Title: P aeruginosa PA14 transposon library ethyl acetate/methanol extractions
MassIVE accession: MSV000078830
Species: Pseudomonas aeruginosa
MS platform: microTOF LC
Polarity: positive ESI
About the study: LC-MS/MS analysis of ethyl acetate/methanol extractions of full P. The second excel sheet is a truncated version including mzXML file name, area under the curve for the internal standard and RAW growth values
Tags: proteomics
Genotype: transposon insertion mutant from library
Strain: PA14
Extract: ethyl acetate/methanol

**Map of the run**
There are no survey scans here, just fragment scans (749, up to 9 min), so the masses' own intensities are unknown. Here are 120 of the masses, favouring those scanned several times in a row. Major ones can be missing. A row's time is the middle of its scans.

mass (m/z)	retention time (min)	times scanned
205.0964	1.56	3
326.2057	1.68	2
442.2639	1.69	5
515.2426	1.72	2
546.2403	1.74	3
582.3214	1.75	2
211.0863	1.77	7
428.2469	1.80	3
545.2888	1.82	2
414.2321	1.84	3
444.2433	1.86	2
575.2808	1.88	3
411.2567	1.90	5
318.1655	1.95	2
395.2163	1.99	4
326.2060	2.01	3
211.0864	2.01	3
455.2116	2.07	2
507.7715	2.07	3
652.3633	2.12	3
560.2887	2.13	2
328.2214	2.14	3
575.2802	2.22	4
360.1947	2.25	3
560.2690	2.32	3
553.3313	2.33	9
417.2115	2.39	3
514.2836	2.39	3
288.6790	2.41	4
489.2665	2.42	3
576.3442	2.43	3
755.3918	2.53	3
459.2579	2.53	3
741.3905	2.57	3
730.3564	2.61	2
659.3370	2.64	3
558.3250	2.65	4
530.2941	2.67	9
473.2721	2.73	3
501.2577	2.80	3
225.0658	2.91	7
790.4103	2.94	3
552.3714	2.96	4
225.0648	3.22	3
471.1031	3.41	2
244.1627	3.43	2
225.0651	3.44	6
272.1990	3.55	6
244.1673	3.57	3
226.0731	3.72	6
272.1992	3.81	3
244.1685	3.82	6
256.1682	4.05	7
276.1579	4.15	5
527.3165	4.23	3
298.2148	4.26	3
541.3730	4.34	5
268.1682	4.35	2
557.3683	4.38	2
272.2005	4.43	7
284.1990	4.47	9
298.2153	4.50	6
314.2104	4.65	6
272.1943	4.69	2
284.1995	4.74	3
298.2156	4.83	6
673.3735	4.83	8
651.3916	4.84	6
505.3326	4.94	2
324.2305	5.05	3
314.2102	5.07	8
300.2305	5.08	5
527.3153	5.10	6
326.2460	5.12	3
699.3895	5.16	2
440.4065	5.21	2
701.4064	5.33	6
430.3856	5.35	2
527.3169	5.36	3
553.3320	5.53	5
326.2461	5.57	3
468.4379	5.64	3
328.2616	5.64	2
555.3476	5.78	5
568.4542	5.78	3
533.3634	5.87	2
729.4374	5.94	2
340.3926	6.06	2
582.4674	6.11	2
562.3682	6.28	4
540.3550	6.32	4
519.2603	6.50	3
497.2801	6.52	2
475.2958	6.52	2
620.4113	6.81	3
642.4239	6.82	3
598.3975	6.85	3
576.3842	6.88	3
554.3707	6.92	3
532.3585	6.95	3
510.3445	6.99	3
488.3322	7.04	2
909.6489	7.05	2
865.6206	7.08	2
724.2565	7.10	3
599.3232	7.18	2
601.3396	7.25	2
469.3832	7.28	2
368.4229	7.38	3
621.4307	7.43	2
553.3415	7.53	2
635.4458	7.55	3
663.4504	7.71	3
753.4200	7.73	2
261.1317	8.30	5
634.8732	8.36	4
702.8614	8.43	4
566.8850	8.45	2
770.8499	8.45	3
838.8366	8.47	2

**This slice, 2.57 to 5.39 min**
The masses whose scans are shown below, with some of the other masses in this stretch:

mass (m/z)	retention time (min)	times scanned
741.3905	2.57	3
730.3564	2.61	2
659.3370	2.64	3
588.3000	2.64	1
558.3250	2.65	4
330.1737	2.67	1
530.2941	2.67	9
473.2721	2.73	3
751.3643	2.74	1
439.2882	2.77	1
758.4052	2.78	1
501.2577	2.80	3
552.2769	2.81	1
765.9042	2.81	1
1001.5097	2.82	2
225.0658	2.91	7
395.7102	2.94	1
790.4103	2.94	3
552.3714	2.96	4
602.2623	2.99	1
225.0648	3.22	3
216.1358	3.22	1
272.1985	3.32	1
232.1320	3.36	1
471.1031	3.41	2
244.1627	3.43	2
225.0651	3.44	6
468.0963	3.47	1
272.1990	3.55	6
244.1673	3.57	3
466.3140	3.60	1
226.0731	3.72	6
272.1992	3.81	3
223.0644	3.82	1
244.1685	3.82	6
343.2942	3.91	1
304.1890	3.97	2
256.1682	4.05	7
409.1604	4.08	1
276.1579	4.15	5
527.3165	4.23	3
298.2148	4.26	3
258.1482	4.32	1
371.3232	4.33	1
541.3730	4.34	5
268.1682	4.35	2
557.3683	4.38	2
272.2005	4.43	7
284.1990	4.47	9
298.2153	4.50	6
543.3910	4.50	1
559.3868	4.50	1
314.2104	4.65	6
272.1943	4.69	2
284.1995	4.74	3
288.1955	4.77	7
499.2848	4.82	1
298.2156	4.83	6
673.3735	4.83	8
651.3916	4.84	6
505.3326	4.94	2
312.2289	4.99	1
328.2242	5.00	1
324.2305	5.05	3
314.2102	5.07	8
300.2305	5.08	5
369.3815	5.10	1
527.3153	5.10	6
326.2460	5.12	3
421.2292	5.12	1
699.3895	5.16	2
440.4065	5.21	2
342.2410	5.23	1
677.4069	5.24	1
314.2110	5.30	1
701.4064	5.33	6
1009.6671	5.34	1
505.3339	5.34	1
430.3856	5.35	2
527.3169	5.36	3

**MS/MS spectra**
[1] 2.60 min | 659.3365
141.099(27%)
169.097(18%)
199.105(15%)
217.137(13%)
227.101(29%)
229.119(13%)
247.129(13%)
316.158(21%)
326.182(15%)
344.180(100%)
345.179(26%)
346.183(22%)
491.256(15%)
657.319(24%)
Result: Likely formula C32H46N6O9 ([M+H]+, ion C32H47N6O9+). Confidence 0.92. Likely class: Carboxylic acids and derivatives. A better scan would help confirm this.
Chance of each structure for C32H46N6O9 [M+H]+: CC(N)C(=O)N1CCCC1C(=O)NC(Cc1ccccc1)C(=O)N1CCCC1C(=O)NC(CCC(=O)O)C(=O)NC(C(=O)O)C(C)C (in silico) 20%; other 80%
Assigned peaks: 169.097 C8H13N2O2+

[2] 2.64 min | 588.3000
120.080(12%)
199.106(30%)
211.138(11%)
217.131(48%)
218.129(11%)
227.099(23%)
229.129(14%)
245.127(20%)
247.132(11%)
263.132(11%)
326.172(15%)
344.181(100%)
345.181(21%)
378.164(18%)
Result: Likely formula C29H41N5O8 ([M+H]+, ion C29H42N5O8+). A better scan would help confirm this. Confidence 0.77.
Assigned peaks: 229.129 C9H17N4O3+; 227.099 C5H15N4O6+; 218.129 C12H16N3O+; 211.138 C6H19N4O4+; 120.080 C8H10N+

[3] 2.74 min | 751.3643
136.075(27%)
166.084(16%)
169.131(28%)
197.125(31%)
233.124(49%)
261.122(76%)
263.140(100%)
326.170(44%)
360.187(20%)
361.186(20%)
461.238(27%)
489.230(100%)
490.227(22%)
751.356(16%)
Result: [M+H]+ of C38H50N6O10; a weak lead is CC(C)C(NC(=O)C1CCCN1C(=O)C(N)Cc1ccc(O)cc1)C(=O)NC(CCC(=O)O)C(=O)N1CCCC1C(=O)NC(Cc1ccccc1)C(=O)O or something close to it. A better scan would help confirm this. Confidence 0.64.
Assigned peaks: 263.140 C14H19N2O3+; 233.124 C8H17N4O4+; 197.125 C5H17N4O4+; 136.075 C8H10NO+

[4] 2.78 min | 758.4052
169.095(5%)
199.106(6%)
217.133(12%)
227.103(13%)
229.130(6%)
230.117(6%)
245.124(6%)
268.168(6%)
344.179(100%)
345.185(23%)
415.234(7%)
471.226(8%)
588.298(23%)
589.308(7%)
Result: Likely formula C37H55N7O10 ([M+H]+, ion C37H56N7O10+). Confidence 0.83. Likely class: Carboxylic acids and derivatives.
Chance of each structure for C37H55N7O10 [M+H]+: CC(NC(=O)C(N)C(C)C)C(=O)N1CCCC1C(=O)NC(Cc1ccccc1)C(=O)N1CCCC1C(=O)NC(CCC(=O)O)C(=O)NC(C(=O)O)C(C)C (in silico) 22%; other 78%
Assigned peaks: 245.124 C9H17N4O4+; 229.130 C9H17N4O3+; 217.133 C13H17N2O+

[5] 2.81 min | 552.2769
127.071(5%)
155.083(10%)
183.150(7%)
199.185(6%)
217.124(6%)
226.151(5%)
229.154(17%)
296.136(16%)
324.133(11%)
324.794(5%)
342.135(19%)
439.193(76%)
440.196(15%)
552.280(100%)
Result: Tentative composition C27H39N5NaO6+. A better scan would help confirm this. Confidence 0.68.
Chance of each structure for C27H39N5O6 [M+Na]+: CC(C)CC(NC(=O)C1CCCN1C(=O)C(Cc1ccccc1)NC(=O)C1CCCN1C(=O)CN)C(=O)O 4%; CCC(C)C(NC(=O)C1CCCN1C(=O)C(Cc1ccccc1)NC(=O)C1CCCN1C(=O)CN)C(=O)O 3%; CCC(C)C(NC(=O)C1CCCN1C(=O)C(Cc1ccccc1)NC(=O)CNC(=O)C1CCCN1)C(=O)O (in silico) 3%; other 90%
Assigned peaks: 552.280 C27H39N5NaO6+ precursor; 217.124 C14H17O2+; 183.150 C10H19N2O+

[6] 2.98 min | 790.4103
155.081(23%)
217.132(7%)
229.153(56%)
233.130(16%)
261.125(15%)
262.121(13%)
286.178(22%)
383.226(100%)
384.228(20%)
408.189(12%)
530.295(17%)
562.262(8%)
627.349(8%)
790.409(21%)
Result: [M+H]+ of C41H55N7O9; probably CCC(C)C(NC(=O)C1CCCN1C(=O)CNC(=O)C1CCCN1C(=O)C(Cc1ccccc1)NC(=O)C1CCCN1C(=O)C(N)Cc1ccc(O)cc1)C(=O)O or a near isomer. Confidence 0.71.
Assigned peaks: 790.409 C41H56N7O9+ precursor; 229.153 C11H21N2O3+; 155.081 C7H11N2O2+

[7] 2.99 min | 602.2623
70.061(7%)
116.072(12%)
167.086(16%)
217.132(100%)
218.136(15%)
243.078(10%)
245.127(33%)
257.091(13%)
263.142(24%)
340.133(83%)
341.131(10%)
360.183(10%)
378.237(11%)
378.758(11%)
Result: Likely formula C29H39N5O7S ([M+H]+, ion C29H40N5O7S+). A better scan would help confirm this. Confidence 0.84.
Chance of each structure for C29H39N5O7S [M+H]+: CSCCC(NC(=O)C1CCC(=O)N1)C(=O)N1CCCC1C(=O)NC(Cc1ccccc1)C(=O)N1CCCC1C(=O)O (in silico) 18%; other 82%
Assigned peaks: 245.127 C14H17N2O2+; 217.132 C13H17N2O+; 116.072 C5H10NO2+

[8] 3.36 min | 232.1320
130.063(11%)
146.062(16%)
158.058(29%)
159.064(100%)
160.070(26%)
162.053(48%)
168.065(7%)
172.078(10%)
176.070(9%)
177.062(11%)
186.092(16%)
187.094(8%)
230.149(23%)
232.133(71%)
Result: Tentative composition C14H18NO2+. A better scan would help confirm this. Much of the strong signal is not assigned to this ion.

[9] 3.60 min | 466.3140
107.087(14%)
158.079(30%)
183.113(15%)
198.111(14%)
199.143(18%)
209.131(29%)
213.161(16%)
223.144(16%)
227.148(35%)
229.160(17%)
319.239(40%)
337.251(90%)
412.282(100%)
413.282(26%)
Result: Likely glycocholic acid, CC(CCC(=O)NCC(=O)O)C1CCC2C3C(O)CC4CC(O)CCC4(C)C3CC(O)C12C (C26H43NO6, [M+H]+). Confidence 0.85. Likely class: Steroids and steroid derivatives.
Chance of each structure for C26H43NO6 [M+H]+: glycocholic acid, CC(CCC(=O)NCC(=O)O)C1CCC2C3C(O)CC4CC(O)CCC4(C)C3CC(O)C12C 85%; other 15%
Assigned peaks: 412.282 C26H38NO3+ (loss of 3 H2O); 337.251 C24H33O+; 319.239 C24H31+; 229.160 C16H21O+; 209.131 C16H17+; 198.111 C10H16NO3+; 107.087 C8H11+

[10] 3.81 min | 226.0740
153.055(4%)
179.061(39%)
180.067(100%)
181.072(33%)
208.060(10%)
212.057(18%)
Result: Reads as calcium adduct ion (CaC6H18O6+). A better scan would help confirm this. Confidence 0.80.

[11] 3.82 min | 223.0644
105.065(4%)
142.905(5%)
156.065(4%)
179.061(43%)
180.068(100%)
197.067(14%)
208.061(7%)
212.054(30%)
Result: Reads as calcium adduct ion (CaC10H15O3+). Confidence 0.88.

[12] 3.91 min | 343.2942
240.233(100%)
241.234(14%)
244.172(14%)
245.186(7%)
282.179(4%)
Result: Composition C19H39N2O3+; not identified further. Confidence 0.93. Likely class: Carboxylic acids and derivatives. A better scan would help confirm this.
Assigned peaks: 245.186 C12H25N2O3+ (loss of C7H14); 240.233 C15H30NO+

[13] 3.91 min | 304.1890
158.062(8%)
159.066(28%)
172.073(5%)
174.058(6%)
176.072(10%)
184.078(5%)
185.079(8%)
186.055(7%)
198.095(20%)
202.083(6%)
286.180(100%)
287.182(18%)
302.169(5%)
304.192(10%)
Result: Tentative composition C18H26NO3+. A better scan would help confirm this. Confidence 0.87.
Assigned peaks: 304.192 C18H26NO3+ precursor; 286.180 C18H24NO2+ (loss of H2O); 176.072 C10H10NO2+

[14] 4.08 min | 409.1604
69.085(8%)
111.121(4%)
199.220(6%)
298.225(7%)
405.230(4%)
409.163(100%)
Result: Tentative composition C22H26NaO6+. Another ion of the same compound would help confirm this.

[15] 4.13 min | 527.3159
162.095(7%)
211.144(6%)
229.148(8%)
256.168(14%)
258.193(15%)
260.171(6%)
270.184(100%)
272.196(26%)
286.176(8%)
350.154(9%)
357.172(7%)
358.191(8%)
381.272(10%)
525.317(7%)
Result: [M+Na]+ of C26H48O9; a weak lead is Rha-C10-C10, CCCCCCCC(CC(=O)O)OC(=O)CC(CCCCCCC)OC1OC(C)C(O)C(O)C1O or something close to it. A better scan would help confirm this. Confidence 0.52.

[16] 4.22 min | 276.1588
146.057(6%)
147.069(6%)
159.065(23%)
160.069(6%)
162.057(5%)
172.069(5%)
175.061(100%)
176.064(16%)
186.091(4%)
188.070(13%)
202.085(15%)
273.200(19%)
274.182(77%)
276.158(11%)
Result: Composition C16H22NO3+; not identified further.

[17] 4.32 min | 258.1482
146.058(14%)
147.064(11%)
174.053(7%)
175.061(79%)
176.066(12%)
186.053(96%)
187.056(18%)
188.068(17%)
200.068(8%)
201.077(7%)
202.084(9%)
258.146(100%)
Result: Likely formula C16H19NO2 ([M+H]+, ion C16H20NO2+). Confidence 0.74. Likely class: Quinolines and derivatives.
Assigned peaks: 258.146 C16H20NO2+ precursor; 202.084 C12H12NO2+ (loss of C4H8); 186.053 C11H8NO2+ (loss of C5H12); 146.058 C9H8NO+

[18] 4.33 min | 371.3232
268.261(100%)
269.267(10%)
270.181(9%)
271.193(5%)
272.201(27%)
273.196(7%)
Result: Tentative composition C21H43N2O3+. Confidence 0.79.
Assigned peaks: 268.261 C17H34NO+

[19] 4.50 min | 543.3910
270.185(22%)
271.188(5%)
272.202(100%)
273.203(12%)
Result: Tentative composition C36H51N2O2+. Confidence 0.76.
Assigned peaks: 272.202 C18H26NO+; 270.185 C18H24NO+

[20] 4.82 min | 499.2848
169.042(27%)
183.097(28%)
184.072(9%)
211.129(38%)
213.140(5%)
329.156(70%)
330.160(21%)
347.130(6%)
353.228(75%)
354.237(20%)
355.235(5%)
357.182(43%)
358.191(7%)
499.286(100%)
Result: Tentative composition C24H44NaO9+. A better scan would help confirm this. Confidence 0.71.
Chance of each structure for C24H44O9 [M+Na]+: CCCCCCCC(CC(=O)O)OC(=O)CC(CCCCC)OC1OC(C)C(O)C(O)C1O 17%; other 83%
Assigned peaks: 499.286 C24H44NaO9+ precursor; 355.235 C16H35O8+; 353.228 C18H34NaO5+; 211.129 C10H20NaO3+; 183.097 C8H16NaO3+

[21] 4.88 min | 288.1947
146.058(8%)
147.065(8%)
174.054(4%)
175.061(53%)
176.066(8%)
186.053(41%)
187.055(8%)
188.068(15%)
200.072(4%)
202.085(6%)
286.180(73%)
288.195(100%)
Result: Composition C18H26NO2+; not identified further.

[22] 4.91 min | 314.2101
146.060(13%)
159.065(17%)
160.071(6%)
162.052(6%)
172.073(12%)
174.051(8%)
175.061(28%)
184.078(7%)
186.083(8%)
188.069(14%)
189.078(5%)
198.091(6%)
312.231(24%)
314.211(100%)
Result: Likely formula C20H27NO2 ([M+H]+, ion C20H28NO2+).

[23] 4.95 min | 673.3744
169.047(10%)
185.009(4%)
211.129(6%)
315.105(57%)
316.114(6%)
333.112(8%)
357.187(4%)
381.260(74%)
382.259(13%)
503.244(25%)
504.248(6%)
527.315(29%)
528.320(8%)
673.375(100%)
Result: [M+Na]+ of C32H58O13; a weak lead is Rha-Rha-C10-C10, CCCCCCCC(CC(=O)O)OC(=O)CC(CCCCCCC)OC1OC(C)C(O)C(O)C1OC1OC(C)C(O)C(O)C1O or something close to it. Confidence 0.66. Likely class: Fatty Acyls.
Assigned peaks: 673.375 C32H58NaO13+ precursor; 527.315 C26H48NaO9+; 211.129 C10H20NaO3+; 185.009 C7H5O6+; 169.047 C6H10NaO4+

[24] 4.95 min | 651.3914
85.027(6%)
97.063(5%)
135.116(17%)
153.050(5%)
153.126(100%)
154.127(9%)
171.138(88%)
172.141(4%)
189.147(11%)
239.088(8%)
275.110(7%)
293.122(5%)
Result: Comes out with scan 23, and the two masses fit one molecule, C32H58O13, as [M+Na]+ there and [M+H]+ here. [M+H]+ of C32H58O13; a weak lead is Rha-Rha-C10-C10, CCCCCCCC(CC(=O)O)OC(=O)CC(CCCCCCC)OC1OC(C)C(O)C(O)C1OC1OC(C)C(O)C(O)C1O or something close to it. Confidence 0.62. Likely class: Fatty Acyls.
Assigned peaks: 293.122 C12H21O8+; 275.110 C12H19O7+; 239.088 C19H11+; 189.147 C10H21O3+; 171.138 C10H19O2+; 153.126 C10H17O+; 135.116 C10H15+; 85.027 C4H5O2+

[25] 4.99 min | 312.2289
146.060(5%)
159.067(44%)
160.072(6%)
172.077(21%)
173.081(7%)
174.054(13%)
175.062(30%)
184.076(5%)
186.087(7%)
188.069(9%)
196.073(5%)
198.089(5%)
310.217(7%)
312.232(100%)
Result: Likely formula C21H29NO ([M+H]+, ion C21H30NO+).

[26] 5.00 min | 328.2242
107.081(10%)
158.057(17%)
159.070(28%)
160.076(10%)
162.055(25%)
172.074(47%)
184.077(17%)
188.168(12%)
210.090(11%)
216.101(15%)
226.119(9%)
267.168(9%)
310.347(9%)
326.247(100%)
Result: Likely formula C21H29NO2 ([M+H]+, ion C21H30NO2+). Much of the strong signal is not assigned to this ion.

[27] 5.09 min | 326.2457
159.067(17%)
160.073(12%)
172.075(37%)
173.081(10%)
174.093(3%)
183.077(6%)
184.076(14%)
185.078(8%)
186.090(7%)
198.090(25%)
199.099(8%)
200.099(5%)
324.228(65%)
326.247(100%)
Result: Likely formula C22H31NO ([M+H]+, ion C22H32NO+). Confidence 0.92. Likely class: Quinolines and derivatives.
Assigned peaks: 326.247 C22H32NO+ precursor; 198.090 C13H12NO+; 186.090 C12H12NO+; 184.076 C12H10NO+; 174.093 C11H12NO+; 172.075 C11H10NO+

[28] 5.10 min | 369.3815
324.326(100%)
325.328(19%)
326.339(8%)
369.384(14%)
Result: Likely formula C23H48N2O ([M+H]+, ion C23H49N2O+). A better scan would help confirm this. Confidence 0.77.
Chance of each structure for C23H48N2O [M+H]+: Stearamidopropyl dimethylamine, CCCCCCCCCCCCCCCCCC(=O)NCCCN(C)C 48%; N-[3-(dimethylamino)propyl]-16-methylheptadecanamide, CC(C)CCCCCCCCCCCCCCC(=O)NCCCN(C)C 4%; other 48%
Assigned peaks: 369.384 C23H49N2O+ precursor; 326.339 C21H44NO+ (loss of C2H5N); 324.326 C21H42NO+ (loss of C2H7N)

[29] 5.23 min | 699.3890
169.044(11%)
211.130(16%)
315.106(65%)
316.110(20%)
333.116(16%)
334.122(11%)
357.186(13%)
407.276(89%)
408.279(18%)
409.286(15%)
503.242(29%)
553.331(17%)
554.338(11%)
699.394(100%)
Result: Likely formula C34H60O13 ([M+Na]+, ion C34H60NaO13+). Confidence 0.95. Likely class: Fatty Acyls.
Chance of each structure for C34H60O13 [M+Na]+: CCCCCCCC=CC(CC(=O)O)OC(=O)CC(CCCCCCC)OC1OC(C)C(O)C(O)C1OC1OC(C)C(O)C(O)C1O (in silico) 12%; other 88%
Assigned peaks: 699.394 C34H60NaO13+ precursor; 553.331 C28H50NaO9+; 503.242 C22H40NaO11+; 211.130 C10H20NaO3+

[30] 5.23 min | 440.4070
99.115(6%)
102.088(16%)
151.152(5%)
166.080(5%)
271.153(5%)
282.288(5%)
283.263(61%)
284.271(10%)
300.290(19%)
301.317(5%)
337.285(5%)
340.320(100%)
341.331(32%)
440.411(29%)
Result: Likely formula C27H53NO3 ([M+H]+, ion C27H54NO3+). A better scan would help confirm this. Confidence 0.89.
Chance of each structure for C27H53NO3 [M+H]+: CCCCCCCCCCCCCCCC(=O)OCCN1C(C)(C)CC(O)CC1(C)C (in silico) 18%; other 82%
Assigned peaks: 440.411 C27H54NO3+ precursor; 340.320 C21H42NO2+; 300.290 C18H38NO2+; 283.263 C18H35O2+; 99.115 C7H15+

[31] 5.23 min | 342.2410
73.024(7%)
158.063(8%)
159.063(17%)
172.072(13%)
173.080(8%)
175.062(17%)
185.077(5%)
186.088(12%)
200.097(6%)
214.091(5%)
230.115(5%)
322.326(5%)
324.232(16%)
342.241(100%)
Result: Tentative composition C22H32NO2+.

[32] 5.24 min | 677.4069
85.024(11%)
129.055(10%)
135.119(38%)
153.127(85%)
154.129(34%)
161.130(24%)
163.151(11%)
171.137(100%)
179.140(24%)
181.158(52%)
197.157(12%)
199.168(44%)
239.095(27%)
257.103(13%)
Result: Appears at about the same time as scan 29, and together they fit one molecule, C34H60O13, as [M+Na]+ there and [M+H]+ here. That would make the ion C34H61O13+.
Chance of each structure for C34H60O13 [M+H]+: CCCCCC=CCCC(CC(=O)OC(CCCCCCC)CC(=O)O)OC1OC(C)C(O)C(O)C1OC1OC(C)C(O)C(O)C1O 32%; CCCCCCC=CCC(CC(=O)O)OC(=O)CC(CCCCCCC)OC1OC(C)C(O)C(O)C1OC1OC(C)C(O)C(O)C1O 11%; other 57%
Assigned peaks: 257.103 C12H17O6+; 199.168 C12H23O2+; 181.158 C12H21O+; 171.137 C10H19O2+; 153.127 C10H17O+; 129.055 C6H9O3+

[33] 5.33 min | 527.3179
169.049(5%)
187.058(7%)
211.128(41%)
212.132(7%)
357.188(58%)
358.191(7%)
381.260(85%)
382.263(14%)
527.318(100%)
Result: [M+Na]+ of C26H48O9; probably Rha-C10-C10, CCCCCCCC(CC(=O)O)OC(=O)CC(CCCCCCC)OC1OC(C)C(O)C(O)C1O or a near isomer. Confidence 0.81. Likely class: Fatty Acyls.
Assigned peaks: 527.318 C26H48NaO9+ precursor; 381.260 C20H38NaO5+; 211.128 C10H20NaO3+; 187.058 C6H12NaO5+

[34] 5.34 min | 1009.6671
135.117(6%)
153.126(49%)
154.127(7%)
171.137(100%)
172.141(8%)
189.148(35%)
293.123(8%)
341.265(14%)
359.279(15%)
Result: Tentative composition C52H97O18+. Confidence 0.71.
Assigned peaks: 359.279 C20H39O5+; 341.265 C20H37O4+; 293.123 C12H21O8+; 189.148 C10H21O3+; 171.137 C10H19O2+; 153.126 C10H17O+; 135.117 C10H15+

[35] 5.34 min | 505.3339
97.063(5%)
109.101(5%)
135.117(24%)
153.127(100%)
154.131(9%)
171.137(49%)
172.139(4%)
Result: Appears at about the same time as scan 33, and together they fit one molecule, C26H48O9, as [M+Na]+ there and [M+H]+ here. [M+H]+ of C26H48O9; probably Rha-C10-C10, CCCCCCCC(CC(=O)O)OC(=O)CC(CCCCCCC)OC1OC(C)C(O)C(O)C1O or a near isomer. Confidence 0.79. Likely class: Fatty Acyls.
Assigned peaks: 171.137 C10H19O2+; 153.127 C10H17O+; 135.117 C10H15+; 109.101 C8H13+; 97.063 C6H9O+

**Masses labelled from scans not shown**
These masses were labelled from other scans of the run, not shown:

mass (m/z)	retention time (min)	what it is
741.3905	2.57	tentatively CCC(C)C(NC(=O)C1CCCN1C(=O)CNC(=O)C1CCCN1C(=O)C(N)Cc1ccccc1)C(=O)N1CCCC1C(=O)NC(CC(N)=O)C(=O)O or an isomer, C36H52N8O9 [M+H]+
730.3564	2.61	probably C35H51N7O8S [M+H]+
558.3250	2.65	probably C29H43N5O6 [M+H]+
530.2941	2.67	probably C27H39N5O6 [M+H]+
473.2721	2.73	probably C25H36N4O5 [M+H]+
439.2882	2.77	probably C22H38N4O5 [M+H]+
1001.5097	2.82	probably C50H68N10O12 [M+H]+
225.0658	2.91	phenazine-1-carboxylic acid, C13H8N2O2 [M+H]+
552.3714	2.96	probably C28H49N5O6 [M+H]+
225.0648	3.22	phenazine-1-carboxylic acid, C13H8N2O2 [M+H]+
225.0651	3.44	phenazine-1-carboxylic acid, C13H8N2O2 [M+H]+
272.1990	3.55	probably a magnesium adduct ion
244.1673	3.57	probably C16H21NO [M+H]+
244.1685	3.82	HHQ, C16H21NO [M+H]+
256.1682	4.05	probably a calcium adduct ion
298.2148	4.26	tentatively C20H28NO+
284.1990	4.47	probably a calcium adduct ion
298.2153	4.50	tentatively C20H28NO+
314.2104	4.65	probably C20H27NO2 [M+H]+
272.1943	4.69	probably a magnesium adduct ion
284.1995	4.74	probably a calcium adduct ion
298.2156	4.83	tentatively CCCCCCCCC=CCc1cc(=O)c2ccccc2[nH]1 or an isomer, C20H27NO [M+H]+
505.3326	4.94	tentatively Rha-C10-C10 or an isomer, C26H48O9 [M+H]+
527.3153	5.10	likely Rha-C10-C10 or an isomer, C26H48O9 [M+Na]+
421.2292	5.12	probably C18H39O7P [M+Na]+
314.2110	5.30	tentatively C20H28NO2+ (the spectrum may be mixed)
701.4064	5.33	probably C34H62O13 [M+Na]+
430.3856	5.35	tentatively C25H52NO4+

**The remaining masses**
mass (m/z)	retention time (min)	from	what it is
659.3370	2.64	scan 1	probably C32H46N6O9 [M+H]+
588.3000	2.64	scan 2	probably C29H41N5O8 [M+H]+
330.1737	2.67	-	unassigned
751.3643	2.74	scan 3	tentatively CC(C)C(NC(=O)C1CCCN1C(=O)C(N)Cc1ccc(O)cc1)C(=O)NC(CCC(=O)O)C(=O)N1CCCC1C(=O)NC(Cc1ccccc1)C(=O)O or an isomer, C38H50N6O10 [M+H]+
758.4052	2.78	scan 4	probably C37H55N7O10 [M+H]+
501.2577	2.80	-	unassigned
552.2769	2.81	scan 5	tentatively C27H39N5NaO6+
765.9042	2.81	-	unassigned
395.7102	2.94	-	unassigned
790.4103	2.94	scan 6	likely CCC(C)C(NC(=O)C1CCCN1C(=O)CNC(=O)C1CCCN1C(=O)C(Cc1ccccc1)NC(=O)C1CCCN1C(=O)C(N)Cc1ccc(O)cc1)C(=O)O or an isomer, C41H55N7O9 [M+H]+
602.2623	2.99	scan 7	probably C29H39N5O7S [M+H]+
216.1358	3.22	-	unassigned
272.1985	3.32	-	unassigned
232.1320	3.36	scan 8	tentatively C14H18NO2+ (the spectrum may be mixed)
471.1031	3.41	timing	probably [2M+Na]+ of the molecule that gives 225.0651 (phenazine-1-carboxylic acid)
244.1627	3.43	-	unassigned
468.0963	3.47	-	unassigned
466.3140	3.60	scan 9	likely glycocholic acid, C26H43NO6 [M+H]+
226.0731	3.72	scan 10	probably a calcium adduct ion
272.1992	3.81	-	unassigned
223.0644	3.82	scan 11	probably a calcium adduct ion
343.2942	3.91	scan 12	probably C19H39N2O3+
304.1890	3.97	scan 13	tentatively C18H26NO3+
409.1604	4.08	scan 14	tentatively C22H26NaO6+
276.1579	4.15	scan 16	probably C16H22NO3+
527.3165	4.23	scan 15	tentatively Rha-C10-C10 or an isomer, C26H48O9 [M+Na]+
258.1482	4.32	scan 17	probably C16H19NO2 [M+H]+
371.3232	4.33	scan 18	tentatively C21H43N2O3+
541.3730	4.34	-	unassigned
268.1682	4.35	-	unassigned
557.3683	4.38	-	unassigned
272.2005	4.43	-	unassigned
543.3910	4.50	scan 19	tentatively C36H51N2O2+
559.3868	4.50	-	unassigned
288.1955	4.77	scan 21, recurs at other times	probably C18H26NO2+ (perhaps background, or a peak's tail)
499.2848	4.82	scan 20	tentatively C24H44NaO9+
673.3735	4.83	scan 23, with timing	probably [M+Na]+ of the molecule that gives 651.3916 (tentatively Rha-Rha-C10-C10 or an isomer)
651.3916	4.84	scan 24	tentatively Rha-Rha-C10-C10 or an isomer, C32H58O13 [M+H]+
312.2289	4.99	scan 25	probably C21H29NO [M+H]+
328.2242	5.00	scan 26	probably C21H29NO2 [M+H]+ (the spectrum may be mixed)
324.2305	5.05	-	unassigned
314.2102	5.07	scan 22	probably C20H27NO2 [M+H]+
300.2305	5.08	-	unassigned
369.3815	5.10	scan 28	probably C23H48N2O [M+H]+
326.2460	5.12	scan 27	probably C22H31NO [M+H]+
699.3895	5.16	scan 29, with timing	probably [M+Na]+ of the molecule that gives 677.4069 (C34H60O13)
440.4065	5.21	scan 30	probably C27H53NO3 [M+H]+
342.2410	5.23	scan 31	tentatively C22H32NO2+
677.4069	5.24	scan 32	probably C34H60O13 [M+H]+
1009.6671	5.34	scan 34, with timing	probably [2M+H]+ of the molecule that gives 505.3339 (likely Rha-C10-C10 or an isomer)
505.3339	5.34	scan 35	likely Rha-C10-C10 or an isomer, C26H48O9 [M+H]+
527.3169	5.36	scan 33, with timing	probably [M+Na]+ of the molecule that gives 505.3339 (likely Rha-C10-C10 or an isomer)

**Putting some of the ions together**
- At 3.44 min, 2 masses probably come from one molecule, phenazine-1-carboxylic acid (C13H8N2O2): 225.0651 [M+H]+ and 471.1031 [2M+Na]+.
- At 4.84 min, 2 masses probably come from one molecule, tentatively Rha-Rha-C10-C10 or an isomer (C32H58O13): 651.3916 [M+H]+ and 673.3735 [M+Na]+.
- At 5.24 min, 2 masses probably come from one molecule, C34H60O13: 677.4069 [M+H]+ and 699.3895 [M+Na]+.
- At 5.34 min, 3 masses probably come from one molecule, likely Rha-C10-C10 or an isomer (C26H48O9): 505.3339 [M+H]+, 527.3169 [M+Na]+ and 1009.6671 [2M+H]+.